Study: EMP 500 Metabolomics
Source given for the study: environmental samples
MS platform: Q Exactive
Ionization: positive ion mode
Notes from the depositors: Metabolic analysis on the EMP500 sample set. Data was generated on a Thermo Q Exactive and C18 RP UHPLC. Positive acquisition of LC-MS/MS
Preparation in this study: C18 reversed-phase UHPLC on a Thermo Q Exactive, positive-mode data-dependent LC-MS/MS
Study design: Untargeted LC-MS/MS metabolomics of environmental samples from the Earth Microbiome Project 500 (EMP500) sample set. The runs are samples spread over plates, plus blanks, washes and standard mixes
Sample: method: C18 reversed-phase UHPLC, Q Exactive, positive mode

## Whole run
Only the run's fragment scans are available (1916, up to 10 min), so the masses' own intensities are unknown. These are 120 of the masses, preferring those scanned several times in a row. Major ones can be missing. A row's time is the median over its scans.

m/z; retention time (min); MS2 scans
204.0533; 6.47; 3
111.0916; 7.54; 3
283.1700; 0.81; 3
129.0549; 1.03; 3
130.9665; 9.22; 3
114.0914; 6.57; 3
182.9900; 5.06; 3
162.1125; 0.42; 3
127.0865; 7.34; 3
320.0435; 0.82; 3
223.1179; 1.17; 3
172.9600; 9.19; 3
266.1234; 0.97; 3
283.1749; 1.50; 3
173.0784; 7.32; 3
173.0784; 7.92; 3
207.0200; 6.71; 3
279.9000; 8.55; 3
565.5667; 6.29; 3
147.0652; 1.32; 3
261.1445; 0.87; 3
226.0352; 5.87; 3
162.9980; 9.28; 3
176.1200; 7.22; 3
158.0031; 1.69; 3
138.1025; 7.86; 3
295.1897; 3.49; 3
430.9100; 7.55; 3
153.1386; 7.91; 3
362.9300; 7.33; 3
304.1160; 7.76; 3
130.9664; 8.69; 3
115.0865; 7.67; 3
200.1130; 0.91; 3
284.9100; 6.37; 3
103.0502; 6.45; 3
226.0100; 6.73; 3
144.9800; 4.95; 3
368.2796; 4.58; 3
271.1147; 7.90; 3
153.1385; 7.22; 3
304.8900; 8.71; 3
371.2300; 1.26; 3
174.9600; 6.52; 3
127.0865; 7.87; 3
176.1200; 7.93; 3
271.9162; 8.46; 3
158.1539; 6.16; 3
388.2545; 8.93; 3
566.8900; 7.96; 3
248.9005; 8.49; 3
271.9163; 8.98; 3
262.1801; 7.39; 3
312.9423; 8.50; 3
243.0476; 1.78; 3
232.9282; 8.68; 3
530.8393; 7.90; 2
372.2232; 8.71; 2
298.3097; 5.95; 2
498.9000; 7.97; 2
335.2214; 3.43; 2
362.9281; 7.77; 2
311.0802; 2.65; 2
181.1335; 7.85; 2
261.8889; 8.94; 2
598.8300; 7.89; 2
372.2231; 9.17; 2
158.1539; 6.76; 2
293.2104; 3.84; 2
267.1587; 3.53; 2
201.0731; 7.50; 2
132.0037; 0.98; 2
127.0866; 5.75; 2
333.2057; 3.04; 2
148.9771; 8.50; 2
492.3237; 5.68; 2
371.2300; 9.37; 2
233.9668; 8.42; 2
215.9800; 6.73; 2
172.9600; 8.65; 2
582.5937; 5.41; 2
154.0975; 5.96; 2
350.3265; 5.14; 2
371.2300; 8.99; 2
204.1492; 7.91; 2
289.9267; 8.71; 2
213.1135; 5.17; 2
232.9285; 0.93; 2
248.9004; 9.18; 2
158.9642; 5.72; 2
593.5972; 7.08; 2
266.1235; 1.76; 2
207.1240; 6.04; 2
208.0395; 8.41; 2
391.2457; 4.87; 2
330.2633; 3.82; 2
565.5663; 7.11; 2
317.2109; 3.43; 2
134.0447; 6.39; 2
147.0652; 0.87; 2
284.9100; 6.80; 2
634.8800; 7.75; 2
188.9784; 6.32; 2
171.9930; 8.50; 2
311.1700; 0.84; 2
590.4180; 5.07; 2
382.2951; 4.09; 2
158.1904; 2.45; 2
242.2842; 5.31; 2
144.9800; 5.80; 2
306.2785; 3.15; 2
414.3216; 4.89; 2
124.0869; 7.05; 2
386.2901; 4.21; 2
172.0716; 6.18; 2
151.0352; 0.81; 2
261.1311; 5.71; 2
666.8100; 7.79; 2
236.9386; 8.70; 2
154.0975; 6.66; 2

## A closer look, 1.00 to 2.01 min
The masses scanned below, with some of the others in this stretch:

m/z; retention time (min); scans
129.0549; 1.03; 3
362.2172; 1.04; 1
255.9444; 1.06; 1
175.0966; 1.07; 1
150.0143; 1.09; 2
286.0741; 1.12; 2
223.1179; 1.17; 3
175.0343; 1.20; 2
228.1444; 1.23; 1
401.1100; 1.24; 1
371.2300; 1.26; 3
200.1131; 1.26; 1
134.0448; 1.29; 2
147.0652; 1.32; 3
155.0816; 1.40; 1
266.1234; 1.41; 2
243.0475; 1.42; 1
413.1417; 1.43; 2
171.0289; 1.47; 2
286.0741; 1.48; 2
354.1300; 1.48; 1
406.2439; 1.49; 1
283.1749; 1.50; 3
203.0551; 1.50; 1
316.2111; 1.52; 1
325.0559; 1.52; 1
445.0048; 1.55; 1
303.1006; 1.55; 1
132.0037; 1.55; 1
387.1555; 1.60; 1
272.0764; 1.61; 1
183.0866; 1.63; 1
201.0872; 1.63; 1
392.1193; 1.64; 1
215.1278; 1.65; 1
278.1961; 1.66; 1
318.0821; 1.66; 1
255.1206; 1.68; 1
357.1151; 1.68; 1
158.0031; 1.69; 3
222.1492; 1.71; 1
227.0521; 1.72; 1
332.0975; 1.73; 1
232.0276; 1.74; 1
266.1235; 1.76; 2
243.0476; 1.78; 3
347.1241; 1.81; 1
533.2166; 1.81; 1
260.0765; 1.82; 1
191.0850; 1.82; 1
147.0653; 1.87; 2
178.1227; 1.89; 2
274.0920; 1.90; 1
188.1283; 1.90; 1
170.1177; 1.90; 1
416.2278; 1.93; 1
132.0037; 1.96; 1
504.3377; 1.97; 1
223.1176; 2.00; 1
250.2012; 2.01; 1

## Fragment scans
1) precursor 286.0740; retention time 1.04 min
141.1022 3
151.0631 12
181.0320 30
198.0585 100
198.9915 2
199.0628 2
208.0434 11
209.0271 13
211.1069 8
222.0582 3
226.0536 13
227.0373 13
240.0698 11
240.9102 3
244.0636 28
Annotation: Ion C12H16NO5S+, likely [M+H]+ of C12H15NO5S; structure open. Likely class: Carboxylic acids and derivatives.
Peak assignments: 151.0631: C8H9NO2+• | 181.0320: C9H9O2S+ | 198.0585: C9H12NO2S+ (loss of C3H4O3) | 208.0434: C10H10NO2S+ (loss of C2H6O3) | 209.0271: C10H9O3S+ (loss of C2H7NO2) | 226.0536: C10H12NO3S+ (loss of C2H4O2) | 227.0373: C10H11O4S+ (loss of C2H5NO) | 240.0698: C11H14NO3S+ (loss of CH2O2) | 244.0636: C10H14NO4S+ (loss of C2H2O)

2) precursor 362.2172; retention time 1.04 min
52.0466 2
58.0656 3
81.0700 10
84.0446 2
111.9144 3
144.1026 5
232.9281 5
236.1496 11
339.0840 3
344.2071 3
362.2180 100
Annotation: Best formula C17H31NO7 as [M+H]+; not identified further.
Peak assignments: 58.0656: C3H8N+ | 81.0700: C6H9+ | 84.0446: C4H6NO+ | 144.1026: C7H14NO2+ | 236.1496: C10H22NO5+ | 344.2071: C17H30NO6+ (loss of H2O) | 362.2180: C17H32NO7+ (precursor)

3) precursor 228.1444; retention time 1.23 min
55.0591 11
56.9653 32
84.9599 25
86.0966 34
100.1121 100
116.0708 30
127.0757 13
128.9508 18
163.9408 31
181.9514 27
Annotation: Tentative composition C8H22NO6+. This ion alone may not settle the call.
Peak assignments: 86.0966: C5H12N+ | 100.1121: C6H14N+ | 116.0708: C5H10NO2+ | 127.0757: C7H11O2+

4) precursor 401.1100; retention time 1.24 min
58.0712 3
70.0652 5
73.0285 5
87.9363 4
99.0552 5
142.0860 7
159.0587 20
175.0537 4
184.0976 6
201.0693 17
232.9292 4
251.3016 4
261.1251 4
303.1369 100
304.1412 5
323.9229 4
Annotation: Tentative composition C18H22KN2O6+. This ion alone may not settle the call.

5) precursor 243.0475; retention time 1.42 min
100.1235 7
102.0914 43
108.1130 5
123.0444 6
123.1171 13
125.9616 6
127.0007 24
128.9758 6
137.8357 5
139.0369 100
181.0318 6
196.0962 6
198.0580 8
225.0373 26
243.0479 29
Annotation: Composition C8H12NaO7+; not identified further. This ion alone may not settle the call.
Peak assignments: 123.0444: C7H7O2+ | 127.0007: C3H4NaO4+ | 139.0369: C5H8NaO3+ | 225.0373: C8H10NaO6+ (loss of H2O) | 243.0479: C8H12NaO7+ (precursor)

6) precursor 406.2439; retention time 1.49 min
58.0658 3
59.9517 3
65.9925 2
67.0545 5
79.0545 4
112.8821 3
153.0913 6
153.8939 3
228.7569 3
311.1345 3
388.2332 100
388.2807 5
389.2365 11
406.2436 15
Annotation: Tentative composition C19H36NO8+. This ion alone may not settle the call.
Peak assignments: 67.0545: C5H7+ | 153.0913: C9H13O2+ | 388.2332: C19H34NO7+ (loss of H2O) | 406.2436: C19H36NO8+ (precursor)

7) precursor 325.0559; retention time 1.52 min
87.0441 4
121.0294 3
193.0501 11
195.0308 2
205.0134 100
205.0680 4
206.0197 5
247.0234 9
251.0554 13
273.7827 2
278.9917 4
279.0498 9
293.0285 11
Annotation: Ion C14H13O9+, likely [M+H]+ of C14H12O9; structure open.
Peak assignments: 193.0501: C10H9O4+ | 247.0234: C12H7O6+ (loss of C2H6O3) | 251.0554: C12H11O6+ (loss of C2H2O3) | 279.0498: C13H11O7+ (loss of CH2O2) | 293.0285: C13H9O8+ (loss of CH4O)

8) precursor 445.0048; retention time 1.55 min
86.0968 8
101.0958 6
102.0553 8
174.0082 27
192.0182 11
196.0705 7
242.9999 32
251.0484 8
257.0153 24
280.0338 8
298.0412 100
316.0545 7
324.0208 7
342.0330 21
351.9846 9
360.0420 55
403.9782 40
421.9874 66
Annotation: Fragments with one fitting formula: 102.0553 C4H8NO2+, 86.0968 C5H12N+.

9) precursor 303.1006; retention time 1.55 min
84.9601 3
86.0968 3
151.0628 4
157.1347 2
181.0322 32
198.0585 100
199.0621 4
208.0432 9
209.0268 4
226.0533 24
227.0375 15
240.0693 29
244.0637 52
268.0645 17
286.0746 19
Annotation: Ion C12H19N2O5S+, likely [M+NH4]+ of C12H15NO5S; structure open. Likely class: Carboxylic acids and derivatives.
Peak assignments: 181.0322: C9H9O2S+ | 198.0585: C9H12NO2S+ | 208.0432: C10H10NO2S+ | 209.0268: C10H9O3S+ | 226.0533: C10H12NO3S+ (loss of C2H7NO2) | 227.0375: C10H11O4S+ (loss of C2H8N2O) | 240.0693: C11H14NO3S+ (loss of CH5NO2) | 244.0637: C10H14NO4S+ (loss of C2H5NO) | 268.0645: C12H14NO4S+ (loss of H2O + NH3) | 286.0746: C12H16NO5S+ (loss of NH3)

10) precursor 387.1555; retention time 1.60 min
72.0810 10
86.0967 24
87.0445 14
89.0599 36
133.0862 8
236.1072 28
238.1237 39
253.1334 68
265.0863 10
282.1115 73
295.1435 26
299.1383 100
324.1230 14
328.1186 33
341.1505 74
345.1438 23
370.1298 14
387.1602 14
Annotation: Ion C20H23N2O6+, likely [M+H]+ of C20H22N2O6; structure open. Likely class: Carboxylic acids and derivatives.
Peak assignments: 72.0810: C4H10N+ | 86.0967: C5H12N+ | 87.0445: C4H7O2+ | 89.0599: C4H9O2+ | 133.0862: C6H13O3+ | 236.1072: C16H14NO+ | 238.1237: C16H16NO+ | 253.1334: C16H17N2O+ | 265.0863: C17H13O3+ | 282.1115: C17H16NO3+ | 295.1435: C18H19N2O2+ (loss of C2H4O4) | 299.1383: C17H19N2O3+ (loss of C3H4O3) | 324.1230: C19H18NO4+ (loss of CH5NO2) | 328.1186: C18H18NO5+ (loss of C2H5NO) | 341.1505: C19H21N2O4+ (loss of CH2O2) | 345.1438: C18H21N2O5+ (loss of C2H2O) | 370.1298: C20H20NO6+ (loss of NH3)

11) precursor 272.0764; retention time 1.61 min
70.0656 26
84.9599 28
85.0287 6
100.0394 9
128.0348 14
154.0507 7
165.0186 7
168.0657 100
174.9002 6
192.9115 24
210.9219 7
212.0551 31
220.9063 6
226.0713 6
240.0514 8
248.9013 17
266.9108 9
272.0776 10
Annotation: Tentative composition C11H14NO7+.
Peak assignments: 70.0656: C4H8N+ | 85.0287: C4H5O2+ | 100.0394: C4H6NO2+ | 128.0348: C5H6NO3+ | 154.0507: C7H8NO3+ | 165.0186: C8H5O4+ | 168.0657: C8H10NO3+ | 212.0551: C9H10NO5+ (loss of C2H4O2) | 226.0713: C10H12NO5+ (loss of CH2O2) | 240.0514: C10H10NO6+ (loss of CH4O) | 272.0776: C11H14NO7+ (precursor)

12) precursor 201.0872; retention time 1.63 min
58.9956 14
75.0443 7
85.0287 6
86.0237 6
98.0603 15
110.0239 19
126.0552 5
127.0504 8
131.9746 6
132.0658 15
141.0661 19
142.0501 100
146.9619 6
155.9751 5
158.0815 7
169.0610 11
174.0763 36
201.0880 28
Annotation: Composition C8H13N2O4+; not identified further.
Peak assignments: 75.0443: C3H7O2+ | 85.0287: C4H5O2+ | 86.0237: C3H4NO2+ | 98.0603: C5H8NO+ | 110.0239: C5H4NO2+ (loss of C3H9NO2) | 126.0552: C6H8NO2+ (loss of C2H5NO2) | 127.0504: C5H7N2O2+ (loss of C3H6O2) | 132.0658: C5H10NO3+ (loss of C3H3NO) | 141.0661: C6H9N2O2+ (loss of C2H4O2) | 142.0501: C6H8NO3+ (loss of C2H5NO) | 158.0815: C7H12NO3+ (loss of HNCO) | 169.0610: C7H9N2O3+ (loss of CH4O) | 174.0763: C7H12NO4+ (loss of HCN) | 201.0880: C8H13N2O4+ (precursor)

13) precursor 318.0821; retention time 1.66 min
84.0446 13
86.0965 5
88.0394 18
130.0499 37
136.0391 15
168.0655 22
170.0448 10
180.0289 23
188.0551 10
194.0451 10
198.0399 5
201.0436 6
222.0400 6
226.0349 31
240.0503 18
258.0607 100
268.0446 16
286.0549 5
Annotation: Tentative composition C12H16NO9+.
Peak assignments: 84.0446: C4H6NO+ | 86.0965: C5H12N+ | 88.0394: C3H6NO2+ | 130.0499: C5H8NO3+ | 136.0391: C7H6NO2+ | 168.0655: C8H10NO3+ | 170.0448: C7H8NO4+ | 180.0289: C8H6NO4+ | 188.0551: C7H10NO5+ | 194.0451: C9H8NO4+ | 198.0399: C8H8NO5+ | 222.0400: C10H8NO5+ | 226.0349: C9H8NO6+ (loss of C3H8O3) | 240.0503: C10H10NO6+ (loss of C2H6O3) | 258.0607: C10H12NO7+ (loss of C2H4O2) | 268.0446: C11H10NO7+ | 286.0549: C11H12NO8+ (loss of CH4O)

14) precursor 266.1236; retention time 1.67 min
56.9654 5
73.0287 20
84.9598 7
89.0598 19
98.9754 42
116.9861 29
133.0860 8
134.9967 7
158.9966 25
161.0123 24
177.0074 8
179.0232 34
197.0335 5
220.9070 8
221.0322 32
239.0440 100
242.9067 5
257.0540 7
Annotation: Fragments with one fitting formula: 133.0860 C6H13O3+, 89.0598 C4H9O2+, 73.0287 C3H5O2+.

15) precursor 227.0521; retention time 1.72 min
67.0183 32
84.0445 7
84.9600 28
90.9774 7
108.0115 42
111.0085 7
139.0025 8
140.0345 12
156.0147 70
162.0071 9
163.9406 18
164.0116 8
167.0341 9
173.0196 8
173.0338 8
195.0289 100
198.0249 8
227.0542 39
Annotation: Fragments with one fitting formula: 84.0445 C4H6NO+, 67.0183 C4H3O+.

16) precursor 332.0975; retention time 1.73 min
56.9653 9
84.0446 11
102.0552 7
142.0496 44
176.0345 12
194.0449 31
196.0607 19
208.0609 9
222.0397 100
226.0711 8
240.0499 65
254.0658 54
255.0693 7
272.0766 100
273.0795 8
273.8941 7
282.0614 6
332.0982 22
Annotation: Composition C13H18NO9+; not identified further.
Peak assignments: 84.0446: C4H6NO+ | 102.0552: C4H8NO2+ | 142.0496: C6H8NO3+ | 176.0345: C9H6NO3+ | 194.0449: C9H8NO4+ | 196.0607: C9H10NO4+ | 208.0609: C10H10NO4+ | 222.0397: C10H8NO5+ | 226.0711: C10H12NO5+ | 240.0499: C10H10NO6+ (loss of C3H8O3) | 254.0658: C11H12NO6+ (loss of C2H6O3) | 272.0766: C11H14NO7+ (loss of C2H4O2) | 282.0614: C12H12NO7+ | 332.0982: C13H18NO9+ (precursor)

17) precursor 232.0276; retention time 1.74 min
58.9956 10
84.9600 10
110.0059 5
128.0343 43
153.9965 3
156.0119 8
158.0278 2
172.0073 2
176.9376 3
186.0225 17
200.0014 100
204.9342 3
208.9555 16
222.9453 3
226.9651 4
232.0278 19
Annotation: Composition C8H10NO5S+; not identified further. Likely class: Carboxylic acids and derivatives.
Peak assignments: 58.9956: C2H3S+ | 110.0059: C5H4NS+ | 128.0343: C5H6NO3+ | 156.0119: C6H6NO2S+ (loss of C2H4O3) | 186.0225: C7H8NO3S+ (loss of CH2O2) | 200.0014: C7H6NO4S+ (loss of CH4O) | 232.0278: C8H10NO5S+ (precursor)

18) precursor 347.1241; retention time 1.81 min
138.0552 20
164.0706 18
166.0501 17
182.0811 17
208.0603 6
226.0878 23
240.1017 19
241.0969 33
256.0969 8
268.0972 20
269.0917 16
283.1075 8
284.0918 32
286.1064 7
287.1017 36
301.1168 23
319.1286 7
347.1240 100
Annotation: Ion C17H19N2O6+, likely [M+H]+ of C17H18N2O6; structure open.
Peak assignments: 138.0552: C7H8NO2+ | 164.0706: C9H10NO2+ | 166.0501: C8H8NO3+ | 182.0811: C9H12NO3+ | 208.0603: C10H10NO4+ | 240.1017: C15H14NO2+ | 241.0969: C14H13N2O2+ | 256.0969: C15H14NO3+ (loss of C2H5NO3) | 268.0972: C16H14NO3+ (loss of CH5NO3) | 269.0917: C15H13N2O3+ (loss of C2H6O3) | 283.1075: C16H15N2O3+ (loss of CH2O2 + H2O) | 284.0918: C16H14NO4+ (loss of CH5NO2) | 286.1064: C16H16NO4+ (loss of CH3NO2) | 287.1017: C15H15N2O4+ (loss of C2H4O2) | 319.1286: C16H19N2O5+ (loss of CO) | 347.1240: C17H19N2O6+ (precursor)

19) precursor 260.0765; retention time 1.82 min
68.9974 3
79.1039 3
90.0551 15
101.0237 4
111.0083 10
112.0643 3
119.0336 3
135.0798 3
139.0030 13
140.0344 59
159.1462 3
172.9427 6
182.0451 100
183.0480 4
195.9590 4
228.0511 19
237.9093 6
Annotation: Tentative composition C10H14NO7+.
Peak assignments: 90.0551: C3H8NO2+ | 111.0083: C5H3O3+ | 140.0344: C6H6NO3+ | 182.0451: C8H8NO4+ (loss of C2H6O3) | 228.0511: C9H10NO6+ (loss of CH4O)

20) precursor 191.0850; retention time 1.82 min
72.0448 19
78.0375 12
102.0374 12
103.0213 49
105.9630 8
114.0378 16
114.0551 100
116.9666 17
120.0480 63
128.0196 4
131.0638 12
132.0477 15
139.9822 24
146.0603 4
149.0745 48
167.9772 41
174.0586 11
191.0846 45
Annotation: Composition C7H15N2O2S+; not identified further. Likely class: Carboxylic acids and derivatives.
Peak assignments: 72.0448: C3H6NO+ | 78.0375: C2H8NS+ | 102.0374: C4H8NS+ (loss of C3H7NO2) | 103.0213: C4H7OS+ (loss of C3H8N2O) | 114.0378: C5H8NS+ (loss of C2H7NO2) | 114.0551: C5H8NO2+ (loss of C2H7NS) | 120.0480: C4H10NOS+ (loss of C3H5NO) | 131.0638: C5H11N2S+ (loss of C2H4O2) | 132.0477: C5H10NOS+ (loss of C2H5NO) | 149.0745: C5H13N2OS+ (loss of C2H2O) | 174.0586: C7H12NO2S+ (loss of NH3) | 191.0846: C7H15N2O2S+ (precursor)

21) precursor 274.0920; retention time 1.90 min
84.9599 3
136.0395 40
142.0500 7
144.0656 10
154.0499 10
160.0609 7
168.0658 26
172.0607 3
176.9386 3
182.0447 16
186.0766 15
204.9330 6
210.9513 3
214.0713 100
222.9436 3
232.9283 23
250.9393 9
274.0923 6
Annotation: Composition C11H16NO7+; not identified further. Likely class: Carboxylic acids and derivatives.
Peak assignments: 136.0395: C7H6NO2+ | 142.0500: C6H8NO3+ | 144.0656: C6H10NO3+ | 154.0499: C7H8NO3+ | 160.0609: C6H10NO4+ | 168.0658: C8H10NO3+ | 182.0447: C8H8NO4+ (loss of C3H8O3) | 186.0766: C8H12NO4+ (loss of C3H4O3) | 214.0713: C9H12NO5+ (loss of C2H4O2) | 274.0923: C11H16NO7+ (precursor)

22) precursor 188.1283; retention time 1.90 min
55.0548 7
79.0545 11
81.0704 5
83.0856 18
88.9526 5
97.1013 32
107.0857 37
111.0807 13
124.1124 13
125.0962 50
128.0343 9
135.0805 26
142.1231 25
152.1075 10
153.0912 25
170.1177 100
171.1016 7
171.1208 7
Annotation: [M+H]+ of C9H17NO3; best candidate, uncertain: 9-amino-9-oxononanoic acid, NC(=O)CCCCCCCC(=O)O. Likely class: Fatty Acyls.
Peak assignments: 55.0548: C4H7+ | 79.0545: C6H7+ | 81.0704: C6H9+ | 83.0856: C6H11+ | 97.1013: C7H13+ (loss of C2H5NO3) | 107.0857: C8H11+ | 111.0807: C7H11O+ (loss of C2H7NO2) | 124.1124: C8H14N+ (loss of CH2O2 + H2O) | 125.0962: C8H13O+ (loss of CH5NO2) | 135.0805: C9H11O+ (loss of 2 H2O + NH3) | 142.1231: C8H16NO+ (loss of CH2O2) | 152.1075: C9H14NO+ (loss of 2 H2O) | 153.0912: C9H13O2+ (loss of H2O + NH3) | 170.1177: C9H16NO2+ (loss of H2O) | 171.1016: C9H15O3+ (loss of NH3)
Structure candidates for C9H17NO3 [M+H]+, most likely first: 9-amino-9-oxononanoic acid, NC(=O)CCCCCCCC(=O)O: 0.52 | 8-amino-7-oxononanoic acid, CC(N)C(=O)CCCCCC(=O)O: 0.07 | 8-amino-2-methyl-8-oxooctanoic acid, CC(CCCCCC(N)=O)C(=O)O: 0.05 | none of these: 0.36

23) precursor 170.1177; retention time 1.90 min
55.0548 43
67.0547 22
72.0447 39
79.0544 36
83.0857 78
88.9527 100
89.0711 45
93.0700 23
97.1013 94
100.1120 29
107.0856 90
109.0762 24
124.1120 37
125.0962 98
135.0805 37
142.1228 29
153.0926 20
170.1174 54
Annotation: Comes out with scan 22, and together they fit one molecule, C9H17NO3, as [M+H]+ there and [M+H-H2O]+ here. So this ion is probably C9H16NO2+.
Peak assignments: 55.0548: C4H7+ | 67.0547: C5H7+ | 72.0447: C3H6NO+ (loss of C6H10O) | 79.0544: C6H7+ (loss of C3H9NO2) | 83.0857: C6H11+ (loss of C3H5NO2) | 93.0700: C7H9+ (loss of C2H7NO2) | 97.1013: C7H13+ (loss of C2H3NO2) | 100.1120: C6H14N+ (loss of C3H2O2) | 107.0856: C8H11+ (loss of CH5NO2) | 124.1120: C8H14N+ (loss of CH2O2) | 125.0962: C8H13O+ (loss of CH3NO) | 135.0805: C9H11O+ (loss of H2O + NH3) | 142.1228: C8H16NO+ (loss of CO) | 170.1174: C9H16NO2+ (precursor)

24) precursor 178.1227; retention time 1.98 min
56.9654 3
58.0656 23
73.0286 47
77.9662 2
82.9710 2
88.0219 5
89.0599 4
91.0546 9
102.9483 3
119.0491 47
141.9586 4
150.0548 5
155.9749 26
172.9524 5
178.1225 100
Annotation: Composition C11H16NO+; not identified further.

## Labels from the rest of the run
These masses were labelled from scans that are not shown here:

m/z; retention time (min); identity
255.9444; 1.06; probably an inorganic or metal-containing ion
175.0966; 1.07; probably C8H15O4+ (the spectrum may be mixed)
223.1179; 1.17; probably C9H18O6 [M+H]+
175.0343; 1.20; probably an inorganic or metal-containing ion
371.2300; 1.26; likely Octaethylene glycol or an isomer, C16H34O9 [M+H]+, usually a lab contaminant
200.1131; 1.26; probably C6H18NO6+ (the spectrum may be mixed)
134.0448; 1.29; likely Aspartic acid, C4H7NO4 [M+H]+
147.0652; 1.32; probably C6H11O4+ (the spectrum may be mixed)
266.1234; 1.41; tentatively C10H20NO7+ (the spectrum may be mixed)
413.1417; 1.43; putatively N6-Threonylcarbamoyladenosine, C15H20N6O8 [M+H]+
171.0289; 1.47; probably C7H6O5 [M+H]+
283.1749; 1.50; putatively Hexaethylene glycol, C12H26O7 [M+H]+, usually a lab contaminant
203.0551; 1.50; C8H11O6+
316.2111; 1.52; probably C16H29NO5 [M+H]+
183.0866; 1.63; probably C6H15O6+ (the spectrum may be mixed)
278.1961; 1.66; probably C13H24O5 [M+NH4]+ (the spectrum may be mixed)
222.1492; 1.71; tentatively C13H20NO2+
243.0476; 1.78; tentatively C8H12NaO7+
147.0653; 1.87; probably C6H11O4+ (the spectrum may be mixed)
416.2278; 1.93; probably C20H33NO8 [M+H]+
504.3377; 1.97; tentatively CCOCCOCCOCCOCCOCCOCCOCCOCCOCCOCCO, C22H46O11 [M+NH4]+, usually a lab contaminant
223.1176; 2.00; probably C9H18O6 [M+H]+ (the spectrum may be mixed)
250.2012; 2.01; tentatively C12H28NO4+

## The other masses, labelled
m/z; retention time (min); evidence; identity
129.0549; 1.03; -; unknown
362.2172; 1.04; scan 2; probably C17H31NO7 [M+H]+
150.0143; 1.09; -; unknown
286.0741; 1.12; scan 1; probably C12H15NO5S [M+H]+
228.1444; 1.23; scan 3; tentatively C8H22NO6+
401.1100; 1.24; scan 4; tentatively C18H22KN2O6+
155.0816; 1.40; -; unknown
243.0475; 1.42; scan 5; probably C8H12NaO7+
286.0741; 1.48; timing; probably [M+H]+ of the molecule that gives 303.1006 (C12H15NO5S)
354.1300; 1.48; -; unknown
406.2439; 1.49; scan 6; tentatively C19H36NO8+
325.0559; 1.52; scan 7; probably C14H12O9 [M+H]+
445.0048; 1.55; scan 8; unknown
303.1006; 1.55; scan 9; probably C12H15NO5S [M+NH4]+
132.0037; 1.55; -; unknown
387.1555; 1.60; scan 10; probably C20H22N2O6 [M+H]+
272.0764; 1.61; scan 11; tentatively C11H14NO7+
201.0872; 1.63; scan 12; C8H13N2O4+
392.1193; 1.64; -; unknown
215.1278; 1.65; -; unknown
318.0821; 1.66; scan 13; tentatively C12H16NO9+
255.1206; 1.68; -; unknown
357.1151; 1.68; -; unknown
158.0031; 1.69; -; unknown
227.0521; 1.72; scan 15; unknown
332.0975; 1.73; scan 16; C13H18NO9+
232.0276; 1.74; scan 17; C8H10NO5S+
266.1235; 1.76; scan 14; unknown
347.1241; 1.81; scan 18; probably C17H18N2O6 [M+H]+
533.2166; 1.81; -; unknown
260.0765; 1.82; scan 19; tentatively C10H14NO7+
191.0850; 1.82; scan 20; C7H15N2O2S+
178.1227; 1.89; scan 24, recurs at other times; probably C11H16NO+ (perhaps background, or a peak's tail)
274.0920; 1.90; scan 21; C11H16NO7+
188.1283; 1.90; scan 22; tentatively 9-amino-9-oxononanoic acid, C9H17NO3 [M+H]+
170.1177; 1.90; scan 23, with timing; probably [M+H-H2O]+ of the molecule that gives 188.1283 (tentatively 9-amino-9-oxononanoic acid)
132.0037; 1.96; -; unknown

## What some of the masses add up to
- At 1.55 min, 2 masses probably come from one molecule, C12H15NO5S: 303.1006 [M+NH4]+ and 286.0741 [M+H]+.
- At 1.90 min, 2 masses probably come from one molecule, tentatively 9-amino-9-oxononanoic acid (C9H17NO3): 188.1283 [M+H]+ and 170.1177 [M+H-H2O]+.